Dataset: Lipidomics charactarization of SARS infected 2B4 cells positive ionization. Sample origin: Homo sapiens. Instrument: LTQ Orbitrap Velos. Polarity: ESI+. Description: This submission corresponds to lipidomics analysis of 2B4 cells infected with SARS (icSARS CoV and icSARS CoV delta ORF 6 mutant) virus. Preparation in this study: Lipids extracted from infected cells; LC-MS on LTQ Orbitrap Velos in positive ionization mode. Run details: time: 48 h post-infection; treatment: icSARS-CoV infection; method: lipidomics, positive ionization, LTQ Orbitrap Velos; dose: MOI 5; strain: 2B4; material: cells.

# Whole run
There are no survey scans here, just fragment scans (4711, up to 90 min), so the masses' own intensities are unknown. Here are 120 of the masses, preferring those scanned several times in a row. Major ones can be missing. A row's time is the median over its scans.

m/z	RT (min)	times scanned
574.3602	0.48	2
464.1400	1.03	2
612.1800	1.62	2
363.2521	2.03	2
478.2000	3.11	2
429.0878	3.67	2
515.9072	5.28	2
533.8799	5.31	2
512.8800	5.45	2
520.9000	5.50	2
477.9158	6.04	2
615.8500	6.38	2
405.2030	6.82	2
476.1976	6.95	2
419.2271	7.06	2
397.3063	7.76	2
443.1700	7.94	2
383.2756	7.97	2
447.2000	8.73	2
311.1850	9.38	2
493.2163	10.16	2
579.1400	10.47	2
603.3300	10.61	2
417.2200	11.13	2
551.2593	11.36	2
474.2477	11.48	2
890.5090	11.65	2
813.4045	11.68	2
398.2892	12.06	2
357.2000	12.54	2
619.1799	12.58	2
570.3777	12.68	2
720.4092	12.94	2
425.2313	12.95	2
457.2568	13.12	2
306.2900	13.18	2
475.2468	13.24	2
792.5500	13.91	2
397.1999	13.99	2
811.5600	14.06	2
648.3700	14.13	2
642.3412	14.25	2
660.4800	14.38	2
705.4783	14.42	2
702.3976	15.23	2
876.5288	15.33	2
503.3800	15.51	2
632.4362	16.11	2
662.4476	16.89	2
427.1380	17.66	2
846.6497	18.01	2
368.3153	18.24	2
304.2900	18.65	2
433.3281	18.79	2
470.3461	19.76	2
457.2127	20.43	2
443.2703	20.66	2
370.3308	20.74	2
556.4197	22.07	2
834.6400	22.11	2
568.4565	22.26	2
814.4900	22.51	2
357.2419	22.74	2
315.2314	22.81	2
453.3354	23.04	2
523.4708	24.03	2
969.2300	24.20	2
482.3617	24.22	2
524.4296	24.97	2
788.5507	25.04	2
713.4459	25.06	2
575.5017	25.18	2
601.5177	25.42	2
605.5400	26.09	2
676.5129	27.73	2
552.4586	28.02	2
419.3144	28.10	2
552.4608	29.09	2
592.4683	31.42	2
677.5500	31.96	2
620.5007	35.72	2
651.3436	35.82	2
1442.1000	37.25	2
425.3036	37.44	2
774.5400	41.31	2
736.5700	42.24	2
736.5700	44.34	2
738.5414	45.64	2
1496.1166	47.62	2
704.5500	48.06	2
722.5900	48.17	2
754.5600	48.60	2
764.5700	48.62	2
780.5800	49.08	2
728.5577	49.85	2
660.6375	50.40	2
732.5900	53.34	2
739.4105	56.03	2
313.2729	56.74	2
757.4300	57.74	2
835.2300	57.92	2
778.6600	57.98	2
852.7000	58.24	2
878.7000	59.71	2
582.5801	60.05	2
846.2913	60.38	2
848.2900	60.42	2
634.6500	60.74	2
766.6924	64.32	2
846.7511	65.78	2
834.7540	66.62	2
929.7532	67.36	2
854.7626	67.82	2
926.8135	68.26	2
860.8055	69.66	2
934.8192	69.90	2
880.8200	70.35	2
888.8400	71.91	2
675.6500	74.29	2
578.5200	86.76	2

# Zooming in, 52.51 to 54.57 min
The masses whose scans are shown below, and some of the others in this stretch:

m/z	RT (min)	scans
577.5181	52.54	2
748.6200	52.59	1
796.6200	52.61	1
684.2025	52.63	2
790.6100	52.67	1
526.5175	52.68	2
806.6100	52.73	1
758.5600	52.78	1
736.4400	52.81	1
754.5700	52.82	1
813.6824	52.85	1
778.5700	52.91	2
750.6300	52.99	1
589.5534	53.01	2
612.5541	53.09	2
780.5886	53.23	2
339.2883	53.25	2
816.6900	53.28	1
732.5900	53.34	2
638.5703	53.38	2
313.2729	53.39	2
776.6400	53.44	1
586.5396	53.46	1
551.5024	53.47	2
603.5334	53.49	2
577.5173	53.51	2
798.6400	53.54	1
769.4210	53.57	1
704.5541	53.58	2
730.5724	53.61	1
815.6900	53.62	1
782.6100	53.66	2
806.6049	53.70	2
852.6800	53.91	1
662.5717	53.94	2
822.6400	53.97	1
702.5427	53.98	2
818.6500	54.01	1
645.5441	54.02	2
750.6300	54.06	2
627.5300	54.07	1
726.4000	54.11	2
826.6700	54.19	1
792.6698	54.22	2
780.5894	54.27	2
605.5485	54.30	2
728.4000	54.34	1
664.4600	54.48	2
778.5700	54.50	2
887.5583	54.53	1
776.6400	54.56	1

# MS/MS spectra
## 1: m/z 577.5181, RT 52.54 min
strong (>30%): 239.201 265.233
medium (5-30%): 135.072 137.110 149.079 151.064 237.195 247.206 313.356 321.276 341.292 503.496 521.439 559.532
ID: Ion formula probably C37H69O4+.

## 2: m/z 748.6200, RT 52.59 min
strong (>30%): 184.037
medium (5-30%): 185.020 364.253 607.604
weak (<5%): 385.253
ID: Likely the lipid PC O-34:0 (C42H86NO7P, [M+H]+). Confidence 0.87.
Annotated peaks: 607.604 = C40H79O3+ | 185.020 = C4H10O6P+ | 184.037 = C4H11NO5P+

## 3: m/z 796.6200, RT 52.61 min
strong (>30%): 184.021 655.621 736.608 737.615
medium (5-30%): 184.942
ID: Ion formula probably C46H87NO7P+.

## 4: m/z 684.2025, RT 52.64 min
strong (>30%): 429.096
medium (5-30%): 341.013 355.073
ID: Likely siloxane background ion. This scan alone may not settle the call. Confidence 0.93.

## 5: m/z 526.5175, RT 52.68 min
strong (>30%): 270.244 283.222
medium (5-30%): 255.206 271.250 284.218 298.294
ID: Ion formula C33H68NO3+; adduct and structure open. This scan alone may not settle the call.

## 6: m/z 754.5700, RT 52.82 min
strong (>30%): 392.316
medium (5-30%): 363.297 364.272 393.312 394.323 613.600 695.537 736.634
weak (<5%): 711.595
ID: Ion formula probably C43H81NO7P+. Confidence 0.62.
Annotated peaks: 695.537 = C41H76O6P+ (loss of C2H5NO) | 393.312 = C21H46O4P+ | 392.316 = C24H42NO3+

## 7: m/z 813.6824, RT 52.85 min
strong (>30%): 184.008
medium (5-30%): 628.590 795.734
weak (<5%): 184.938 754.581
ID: Ion formula probably C47H94N2O6P+. This scan alone may not settle the call. Confidence 0.69.

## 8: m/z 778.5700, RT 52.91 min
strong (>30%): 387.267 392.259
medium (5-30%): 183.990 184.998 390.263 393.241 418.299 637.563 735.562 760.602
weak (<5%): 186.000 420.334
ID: Ion formula probably C45H81NO7P+. This scan alone may not settle the call. Confidence 0.73.
Annotated peaks: 392.259 = C26H34NO2+ | 390.263 = C23H36NO4+

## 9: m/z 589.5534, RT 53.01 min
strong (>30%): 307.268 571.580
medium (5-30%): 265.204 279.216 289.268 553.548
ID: Ion formula C39H73O3+; adduct and structure open. This scan alone may not settle the call. Some main peaks are unassigned, so the spectrum may be mixed.

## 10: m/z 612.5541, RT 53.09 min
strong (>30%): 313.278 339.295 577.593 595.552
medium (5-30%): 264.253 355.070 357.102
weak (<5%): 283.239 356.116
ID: Ion formula C37H74NO5+; adduct and structure open. This scan alone may not settle the call.

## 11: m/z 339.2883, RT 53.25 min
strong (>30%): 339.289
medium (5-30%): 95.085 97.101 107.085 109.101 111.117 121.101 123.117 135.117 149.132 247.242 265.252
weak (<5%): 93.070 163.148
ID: Ion C21H39O3+, likely [M+H-H2O]+ of C21H40O4; structure open. Confidence 0.84.
Annotated peaks: 339.289 = C21H39O3+ precursor | 265.252 = C18H33O+ (loss of C3H6O2) | 247.242 = C18H31+ (loss of C3H8O3) | 163.148 = C12H19+ | 149.132 = C11H17+ | 135.117 = C10H15+ | 123.117 = C9H15+ | 121.101 = C9H13+ | 111.117 = C8H15+ | 109.101 = C8H13+ | 107.085 = C8H11+ | 97.101 = C7H13+ | 95.085 = C7H11+ | 93.070 = C7H9+

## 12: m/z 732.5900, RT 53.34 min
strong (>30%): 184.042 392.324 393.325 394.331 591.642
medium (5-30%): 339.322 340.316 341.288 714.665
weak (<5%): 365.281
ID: Ion formula C41H83NO7P+; adduct and structure open. This scan alone may not settle the call.

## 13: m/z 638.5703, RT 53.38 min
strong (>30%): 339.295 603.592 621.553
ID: Ion formula probably C39H76NO5+. Some main peaks are unassigned, so the spectrum may be mixed.

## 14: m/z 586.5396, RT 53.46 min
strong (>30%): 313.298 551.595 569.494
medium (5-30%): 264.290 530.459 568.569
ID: Ion formula C35H72NO5+; adduct and structure open. Some main peaks are unassigned, so the spectrum may be mixed.

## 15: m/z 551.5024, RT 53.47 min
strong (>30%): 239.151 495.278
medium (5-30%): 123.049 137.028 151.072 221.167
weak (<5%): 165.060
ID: Ion formula C35H67O4+; adduct and structure open. This scan alone may not settle the call.

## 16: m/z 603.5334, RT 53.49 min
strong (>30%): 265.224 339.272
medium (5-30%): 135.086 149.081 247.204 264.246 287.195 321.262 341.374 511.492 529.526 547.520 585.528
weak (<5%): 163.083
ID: Ion formula probably C39H71O4+. This scan alone may not settle the call. Some main peaks are unassigned, so the spectrum may be mixed.

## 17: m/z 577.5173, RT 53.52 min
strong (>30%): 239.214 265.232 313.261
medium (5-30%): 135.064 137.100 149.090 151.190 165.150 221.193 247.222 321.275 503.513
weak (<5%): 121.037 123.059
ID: Ion formula C37H69O4+; adduct and structure open. This scan alone may not settle the call. Some main peaks are unassigned, so the spectrum may be mixed.

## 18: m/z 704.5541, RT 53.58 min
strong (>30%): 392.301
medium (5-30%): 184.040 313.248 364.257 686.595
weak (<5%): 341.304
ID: Ion formula probably C39H79NO7P+. This scan alone may not settle the call.

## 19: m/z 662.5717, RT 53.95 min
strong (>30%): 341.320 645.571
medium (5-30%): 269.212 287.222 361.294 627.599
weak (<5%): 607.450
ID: Ion formula probably C41H76NO5+.
Annotated peaks: 361.294 = C20H41O5+ | 341.320 = C25H41+ | 287.222 = C16H31O4+ | 269.212 = C16H29O3+

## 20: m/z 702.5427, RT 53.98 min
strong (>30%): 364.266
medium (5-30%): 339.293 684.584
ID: Ion formula C39H77NO7P+; adduct and structure open.

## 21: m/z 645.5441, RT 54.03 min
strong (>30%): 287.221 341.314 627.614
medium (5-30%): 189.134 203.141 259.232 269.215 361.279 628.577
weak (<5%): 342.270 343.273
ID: Ion formula C41H73O5+; adduct and structure open. This scan alone may not settle the call. Some main peaks are unassigned, so the spectrum may be mixed.

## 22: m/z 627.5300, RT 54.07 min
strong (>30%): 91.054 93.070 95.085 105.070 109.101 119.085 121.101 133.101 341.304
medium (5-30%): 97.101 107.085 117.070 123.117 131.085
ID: Ion C41H71O4+, likely [M+H-H2O]+ of C41H72O5; structure open. Confidence 0.95. Class: Glycerolipids.
Annotated peaks: 341.304 = C21H41O3+ | 133.101 = C10H13+ | 131.085 = C10H11+ | 123.117 = C9H15+ | 121.101 = C9H13+ | 119.085 = C9H11+ | 117.070 = C9H9+ | 109.101 = C8H13+ | 107.085 = C8H11+ | 105.070 = C8H9+ | 97.101 = C7H13+ | 95.085 = C7H11+ | 93.070 = C7H9+ | 91.054 = C7H7+

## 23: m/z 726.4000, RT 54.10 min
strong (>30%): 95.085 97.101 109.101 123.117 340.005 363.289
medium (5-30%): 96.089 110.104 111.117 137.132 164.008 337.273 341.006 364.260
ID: Low-mass fragments fit 137.132 C10H17+, 123.117 C9H15+, 111.117 C8H15+, 109.101 C8H13+, 97.101 C7H13+, 95.085 C7H11+. Tentative formulas, best first: C35H61NNaO13+ 0.11.

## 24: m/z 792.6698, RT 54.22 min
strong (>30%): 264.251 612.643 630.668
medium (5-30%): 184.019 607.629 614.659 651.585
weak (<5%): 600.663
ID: Tentatively the lipid HexCer 42:2;O2 (C48H91NO8, [M+H-H2O]+). This scan alone may not settle the call. Confidence 0.65.
Annotated peaks: 614.659 = C43H84N+ | 612.643 = C43H82N+

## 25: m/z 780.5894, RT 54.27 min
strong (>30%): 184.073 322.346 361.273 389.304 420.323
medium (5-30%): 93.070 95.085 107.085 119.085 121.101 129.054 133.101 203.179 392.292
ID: Ion formula C45H83NO7P+; adduct and structure open. Confidence 1.00. Class: Glycerophospholipids.
Annotated peaks: 420.323 = C22H47NO4P+ | 392.292 = C20H43NO4P+ | 389.304 = C25H41O3+ | 361.273 = C23H37O3+ | 322.346 = C22H44N+ | 203.179 = C15H23+ | 184.073 = C5H15NO4P+ | 133.101 = C10H13+ | 129.054 = C6H9O3+ | 121.101 = C9H13+ | 119.085 = C9H11+ | 107.085 = C8H11+ | 95.085 = C7H11+ | 93.070 = C7H9+

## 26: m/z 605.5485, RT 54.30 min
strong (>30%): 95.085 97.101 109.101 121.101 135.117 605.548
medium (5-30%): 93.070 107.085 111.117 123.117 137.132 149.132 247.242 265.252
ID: Ion C39H73O4+, likely [M+H-H2O]+ of C39H74O5; structure open. Confidence 0.94. Class: Glycerolipids.
Annotated peaks: 605.548 = C39H73O4+ precursor | 265.252 = C18H33O+ | 247.242 = C18H31+ | 149.132 = C11H17+ | 137.132 = C10H17+ | 135.117 = C10H15+ | 123.117 = C9H15+ | 121.101 = C9H13+ | 111.117 = C8H15+ | 109.101 = C8H13+ | 107.085 = C8H11+ | 97.101 = C7H13+ | 95.085 = C7H11+ | 93.070 = C7H9+

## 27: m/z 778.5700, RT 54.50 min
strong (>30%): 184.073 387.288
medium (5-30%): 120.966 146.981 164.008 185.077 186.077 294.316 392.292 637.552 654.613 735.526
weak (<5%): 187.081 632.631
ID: Ion formula C45H81NO7P+; adduct and structure open. Confidence 0.92. Class: Glycerophospholipids.
Annotated peaks: 392.292 = C20H43NO4P+ | 387.288 = C25H39O3+ | 294.316 = C20H40N+ | 184.073 = C5H15NO4P+

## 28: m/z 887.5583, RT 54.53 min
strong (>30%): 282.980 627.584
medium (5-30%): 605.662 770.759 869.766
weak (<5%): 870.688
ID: Tentatively the lipid PI 38:4 (C47H83O13P, [M+H]+). This scan alone may not settle the call. Confidence 0.53.

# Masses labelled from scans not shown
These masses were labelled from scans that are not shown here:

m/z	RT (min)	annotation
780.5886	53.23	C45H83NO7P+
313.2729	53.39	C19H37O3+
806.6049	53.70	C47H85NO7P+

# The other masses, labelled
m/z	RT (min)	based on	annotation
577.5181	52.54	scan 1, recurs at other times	tentatively C37H69O4+ (perhaps background, or a peak's tail)
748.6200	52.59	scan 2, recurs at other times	likely PC O-34:0, C42H86NO7P [M+H]+ (perhaps background, or a peak's tail)
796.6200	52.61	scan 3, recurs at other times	tentatively C46H87NO7P+ (perhaps background, or a peak's tail)
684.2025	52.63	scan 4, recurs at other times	probably a siloxane background ion (perhaps background, or a peak's tail)
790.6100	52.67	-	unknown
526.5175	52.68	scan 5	probably C33H68NO3+
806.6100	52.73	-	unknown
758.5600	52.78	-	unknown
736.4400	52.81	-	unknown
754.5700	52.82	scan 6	tentatively C43H81NO7P+
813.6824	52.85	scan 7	tentatively C47H94N2O6P+
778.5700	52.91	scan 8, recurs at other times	tentatively C45H81NO7P+ (perhaps background, or a peak's tail)
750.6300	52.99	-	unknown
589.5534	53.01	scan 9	probably C39H73O3+ (the spectrum may be mixed)
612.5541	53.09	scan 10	probably C37H74NO5+
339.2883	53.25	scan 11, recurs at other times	probably C21H40O4 [M+H-H2O]+ (perhaps background, or a peak's tail)
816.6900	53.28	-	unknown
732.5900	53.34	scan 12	probably C41H83NO7P+
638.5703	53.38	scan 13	tentatively C39H76NO5+ (the spectrum may be mixed)
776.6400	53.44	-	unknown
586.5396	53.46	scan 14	probably C35H72NO5+ (the spectrum may be mixed)
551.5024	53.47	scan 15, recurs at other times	probably C35H67O4+ (perhaps background, or a peak's tail)
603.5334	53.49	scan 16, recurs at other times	tentatively C39H71O4+ (the spectrum may be mixed) (perhaps background, or a peak's tail)
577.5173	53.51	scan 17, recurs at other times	probably C37H69O4+ (the spectrum may be mixed) (perhaps background, or a peak's tail)
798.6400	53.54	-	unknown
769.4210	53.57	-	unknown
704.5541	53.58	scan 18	tentatively C39H79NO7P+
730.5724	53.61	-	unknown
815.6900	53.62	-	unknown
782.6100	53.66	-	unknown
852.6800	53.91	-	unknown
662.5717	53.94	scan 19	tentatively C41H76NO5+
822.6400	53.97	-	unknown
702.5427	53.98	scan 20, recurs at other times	probably C39H77NO7P+ (perhaps background, or a peak's tail)
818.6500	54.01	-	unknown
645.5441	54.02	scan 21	probably C41H73O5+ (the spectrum may be mixed)
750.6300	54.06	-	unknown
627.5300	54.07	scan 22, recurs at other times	probably C41H72O5 [M+H-H2O]+ (perhaps background, or a peak's tail)
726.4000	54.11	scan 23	unknown
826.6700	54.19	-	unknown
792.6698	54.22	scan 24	tentatively HexCer 42:2;O2, C48H91NO8 [M+H-H2O]+
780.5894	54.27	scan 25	C45H83NO7P+
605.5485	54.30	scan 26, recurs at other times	probably C39H74O5 [M+H-H2O]+ (perhaps background, or a peak's tail)
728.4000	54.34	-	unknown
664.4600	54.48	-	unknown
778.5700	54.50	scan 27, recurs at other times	C45H81NO7P+ (perhaps background, or a peak's tail)
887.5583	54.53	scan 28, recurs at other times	tentatively PI 38:4, C47H83O13P [M+H]+ (perhaps background, or a peak's tail)
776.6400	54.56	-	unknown